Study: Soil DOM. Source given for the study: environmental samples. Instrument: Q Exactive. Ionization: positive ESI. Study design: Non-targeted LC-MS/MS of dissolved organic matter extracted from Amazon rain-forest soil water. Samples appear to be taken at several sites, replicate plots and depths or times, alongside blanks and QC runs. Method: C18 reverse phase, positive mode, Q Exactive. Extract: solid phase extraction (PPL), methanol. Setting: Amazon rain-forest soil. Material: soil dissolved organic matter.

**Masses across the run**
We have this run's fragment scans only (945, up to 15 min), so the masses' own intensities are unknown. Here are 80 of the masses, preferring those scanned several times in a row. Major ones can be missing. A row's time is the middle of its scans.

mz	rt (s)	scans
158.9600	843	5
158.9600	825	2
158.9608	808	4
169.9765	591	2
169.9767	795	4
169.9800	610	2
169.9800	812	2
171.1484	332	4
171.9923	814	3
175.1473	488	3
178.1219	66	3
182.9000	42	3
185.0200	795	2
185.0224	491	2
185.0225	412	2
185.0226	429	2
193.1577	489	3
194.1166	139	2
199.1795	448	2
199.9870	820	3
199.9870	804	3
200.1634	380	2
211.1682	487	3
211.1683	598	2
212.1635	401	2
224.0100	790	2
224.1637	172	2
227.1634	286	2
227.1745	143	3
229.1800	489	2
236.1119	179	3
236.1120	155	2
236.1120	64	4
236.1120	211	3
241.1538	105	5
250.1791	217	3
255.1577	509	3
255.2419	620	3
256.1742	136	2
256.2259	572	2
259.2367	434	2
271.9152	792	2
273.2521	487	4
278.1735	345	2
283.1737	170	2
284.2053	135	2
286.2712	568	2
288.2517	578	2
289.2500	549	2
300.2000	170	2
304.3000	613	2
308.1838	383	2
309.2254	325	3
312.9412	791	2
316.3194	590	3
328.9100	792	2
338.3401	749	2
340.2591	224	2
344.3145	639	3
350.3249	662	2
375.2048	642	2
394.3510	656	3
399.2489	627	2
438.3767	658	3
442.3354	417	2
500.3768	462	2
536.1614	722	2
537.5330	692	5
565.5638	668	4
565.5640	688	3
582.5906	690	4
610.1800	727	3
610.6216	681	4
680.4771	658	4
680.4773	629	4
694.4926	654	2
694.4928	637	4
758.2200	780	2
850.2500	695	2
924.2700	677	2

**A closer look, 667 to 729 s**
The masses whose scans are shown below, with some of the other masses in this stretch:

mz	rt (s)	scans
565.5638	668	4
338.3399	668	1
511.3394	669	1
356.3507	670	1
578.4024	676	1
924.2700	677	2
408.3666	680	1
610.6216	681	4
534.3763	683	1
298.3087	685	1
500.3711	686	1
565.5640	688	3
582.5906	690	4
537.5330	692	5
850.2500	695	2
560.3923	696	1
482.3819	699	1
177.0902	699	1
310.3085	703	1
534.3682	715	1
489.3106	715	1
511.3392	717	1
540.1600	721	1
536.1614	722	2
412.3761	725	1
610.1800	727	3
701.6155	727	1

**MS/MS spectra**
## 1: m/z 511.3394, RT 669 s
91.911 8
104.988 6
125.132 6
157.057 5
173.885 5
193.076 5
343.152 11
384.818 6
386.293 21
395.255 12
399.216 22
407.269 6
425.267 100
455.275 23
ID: Composition C32H47O5+; not identified further. Estimated probability 0.96.
Peak assignments:
- 125.132 C9H17+
- 343.152 C20H23O5+ (C12H24 lost)
- 395.255 C26H35O3+ (C6H12O2 lost)
- 399.216 C24H31O5+ (C8H16 lost)
- 425.267 C27H37O4+ (C5H10O lost)
- 455.275 C28H39O5+ (C4H8 lost)

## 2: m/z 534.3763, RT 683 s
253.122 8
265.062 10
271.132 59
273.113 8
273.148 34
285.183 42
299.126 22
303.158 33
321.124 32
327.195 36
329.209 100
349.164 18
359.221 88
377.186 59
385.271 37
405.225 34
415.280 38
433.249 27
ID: C31H52NO6+; most likely C31H48O6 as [M+NH4]+. No structure assigned. Estimated probability 0.92.
Peak assignments:
- 253.122 C17H17O2+
- 271.132 C17H19O3+
- 273.148 C17H21O3+
- 285.183 C19H25O2+
- 303.158 C18H23O4+
- 329.209 C21H29O3+
- 349.164 C19H25O6+ (C12H27N lost)
- 359.221 C22H31O4+ (C9H21NO2 lost)
- 385.271 C25H37O3+ (C6H15NO3 lost)
- 405.225 C23H33O6+ (C8H19N lost)

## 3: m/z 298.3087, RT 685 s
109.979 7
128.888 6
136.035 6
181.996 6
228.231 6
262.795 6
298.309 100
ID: Best ion formula, uncertain: C19H40NO+.

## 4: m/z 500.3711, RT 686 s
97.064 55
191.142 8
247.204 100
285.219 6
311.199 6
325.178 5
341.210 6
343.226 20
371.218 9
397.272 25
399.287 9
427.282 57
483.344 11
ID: Composition C31H50NO4+; not identified further. Estimated probability 0.97.
Peak assignments:
- 97.064 C6H9O+
- 191.142 C13H19O+
- 247.204 C17H27O+
- 311.199 C21H27O2+ (C10H23NO2 lost)
- 341.210 C22H29O3+ (C9H21NO lost)
- 343.226 C22H31O3+ (C9H19NO lost)
- 397.272 C26H37O3+ (C5H13NO lost)
- 399.287 C26H39O3+ (C5H11NO lost)
- 427.282 C27H39O4+ (C4H11N lost)
- 483.344 C31H47O4+ (NH3 lost)

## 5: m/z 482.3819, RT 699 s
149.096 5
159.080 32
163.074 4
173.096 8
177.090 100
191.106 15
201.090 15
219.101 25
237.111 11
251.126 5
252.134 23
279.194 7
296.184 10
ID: The ion is best explained as C28H52NO5+.
Peak assignments:
- 149.096 C10H13O+
- 159.080 C11H11O+
- 163.074 C10H11O2+
- 173.096 C12H13O+
- 177.090 C11H13O2+
- 191.106 C12H15O2+
- 201.090 C13H13O2+
- 219.101 C13H15O3+
- 237.111 C13H17O4+
- 251.126 C14H19O4+
- 252.134 C14H20O4+•
- 279.194 C17H27O3+
- 296.184 C16H26NO4+ (C12H26O lost)

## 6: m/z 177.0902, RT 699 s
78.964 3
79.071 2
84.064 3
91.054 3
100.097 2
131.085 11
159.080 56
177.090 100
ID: Composition C11H13O2+; not identified further. Estimated probability 1.00.
Peak assignments:
- 91.054 C7H7+ (C4H6O2 lost)
- 131.085 C10H11+ (CH2O2 lost)
- 159.080 C11H11O+ (H2O lost)
- 177.090 C11H13O2+ precursor

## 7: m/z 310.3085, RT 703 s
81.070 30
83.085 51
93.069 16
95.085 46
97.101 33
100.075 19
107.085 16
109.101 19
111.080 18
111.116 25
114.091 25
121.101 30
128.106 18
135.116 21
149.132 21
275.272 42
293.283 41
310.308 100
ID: A weak lead: FA 20:1 amide, C20H39NO, [M+H]+. Estimated probability 0.55.
Peak assignments:
- 81.070 C6H9+
- 83.085 C6H11+
- 93.069 C7H9+
- 95.085 C7H11+
- 97.101 C7H13+
- 100.075 C5H10NO+
- 107.085 C8H11+
- 109.101 C8H13+
- 111.080 C7H11O+ (C13H29N lost)
- 111.116 C8H15+ (C12H25NO lost)
- 114.091 C6H12NO+ (C14H28 lost)
- 121.101 C9H13+
- 128.106 C7H14NO+ (C13H26 lost)
- 135.116 C10H15+
- 149.132 C11H17+
- 275.272 C20H35+ (H2O + NH3 lost)
- 293.283 C20H37O+ (NH3 lost)
- 310.308 C20H40NO+ precursor

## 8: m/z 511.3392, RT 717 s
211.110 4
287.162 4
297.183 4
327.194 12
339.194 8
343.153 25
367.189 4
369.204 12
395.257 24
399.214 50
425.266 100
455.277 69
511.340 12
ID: Composition C32H47O5+; not identified further. Estimated probability 0.96.
Peak assignments:
- 211.110 C15H15O+
- 287.162 C18H23O3+
- 297.183 C20H25O2+
- 327.194 C21H27O3+ (C11H20O2 lost)
- 339.194 C22H27O3+ (C10H20O2 lost)
- 343.153 C20H23O5+ (C12H24 lost)
- 367.189 C23H27O4+ (C9H20O lost)
- 369.204 C23H29O4+ (C9H18O lost)
- 395.257 C26H35O3+ (C6H12O2 lost)
- 399.214 C24H31O5+ (C8H16 lost)
- 425.266 C27H37O4+ (C5H10O lost)
- 455.277 C28H39O5+ (C4H8 lost)
- 511.340 C32H47O5+ precursor

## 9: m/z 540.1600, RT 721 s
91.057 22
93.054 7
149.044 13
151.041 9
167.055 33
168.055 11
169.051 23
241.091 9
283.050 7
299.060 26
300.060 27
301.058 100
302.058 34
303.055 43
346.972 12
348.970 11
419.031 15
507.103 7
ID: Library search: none. Formula: undetermined. Low-mass fragments fit 168.055 C10H6N3+, 93.054 C3H9O3+.

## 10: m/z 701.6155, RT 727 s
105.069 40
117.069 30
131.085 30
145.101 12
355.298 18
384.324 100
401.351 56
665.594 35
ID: Tentatively CCCCCCC(O)CCCCCCCCCCC(=O)NCc1cccc(CNC(=O)CCCCCCCCCCC(O)CCCCCC)c1 or a related isomer (C44H80N2O4, [M+H]+). Estimated probability 0.53.
Peak assignments:
- 105.069 C8H9+
- 117.069 C9H9+
- 131.085 C10H11+
- 145.101 C11H13+
- 355.298 C25H39O+
- 384.324 C26H42NO+
- 401.351 C26H45N2O+
- 665.594 C44H77N2O2+ (2 H2O lost)

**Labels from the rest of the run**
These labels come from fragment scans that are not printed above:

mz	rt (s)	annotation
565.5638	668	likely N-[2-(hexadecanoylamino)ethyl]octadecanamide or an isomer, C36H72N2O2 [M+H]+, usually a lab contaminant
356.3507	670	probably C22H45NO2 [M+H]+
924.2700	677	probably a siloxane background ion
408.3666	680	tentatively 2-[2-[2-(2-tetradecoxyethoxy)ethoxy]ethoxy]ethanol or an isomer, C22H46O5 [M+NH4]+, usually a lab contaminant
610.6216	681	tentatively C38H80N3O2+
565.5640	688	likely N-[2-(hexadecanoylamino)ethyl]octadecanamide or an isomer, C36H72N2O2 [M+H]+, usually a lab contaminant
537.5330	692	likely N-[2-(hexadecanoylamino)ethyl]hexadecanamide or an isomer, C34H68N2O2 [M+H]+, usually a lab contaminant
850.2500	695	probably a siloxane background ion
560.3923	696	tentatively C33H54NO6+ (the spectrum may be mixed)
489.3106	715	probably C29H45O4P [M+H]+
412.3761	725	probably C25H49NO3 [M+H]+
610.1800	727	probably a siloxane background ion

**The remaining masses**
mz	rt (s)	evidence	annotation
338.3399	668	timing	probably [M+H-H2O]+ of the molecule that gives 356.3507 (C22H45NO2)
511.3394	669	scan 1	C32H47O5+
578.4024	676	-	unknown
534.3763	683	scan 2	probably C31H48O6 [M+NH4]+
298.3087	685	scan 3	tentatively C19H40NO+
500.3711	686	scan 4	C31H50NO4+
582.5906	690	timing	probably [M+NH4]+ of the molecule that gives 565.5640 (likely N-[2-(hexadecanoylamino)ethyl]octadecanamide or an isomer), usually a lab contaminant
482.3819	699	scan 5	C28H52NO5+
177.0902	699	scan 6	C11H13O2+
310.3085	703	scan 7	tentatively FA 20:1 amide, C20H39NO [M+H]+
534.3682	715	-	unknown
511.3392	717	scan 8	C32H47O5+
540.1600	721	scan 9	unknown
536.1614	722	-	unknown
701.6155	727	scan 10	tentatively CCCCCCC(O)CCCCCCCCCCC(=O)NCc1cccc(CNC(=O)CCCCCCCCCCC(O)CCCCCC)c1 or an isomer, C44H80N2O4 [M+H]+, usually a lab contaminant

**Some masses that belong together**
- At 670 s, 2 masses probably come from one molecule, C22H45NO2: 356.3507 [M+H]+ and 338.3399 [M+H-H2O]+.
- At 688 s, 2 masses probably come from one molecule, likely N-[2-(hexadecanoylamino)ethyl]octadecanamide or an isomer (C36H72N2O2), usually a lab contaminant: 565.5640 [M+H]+ and 582.5906 [M+NH4]+.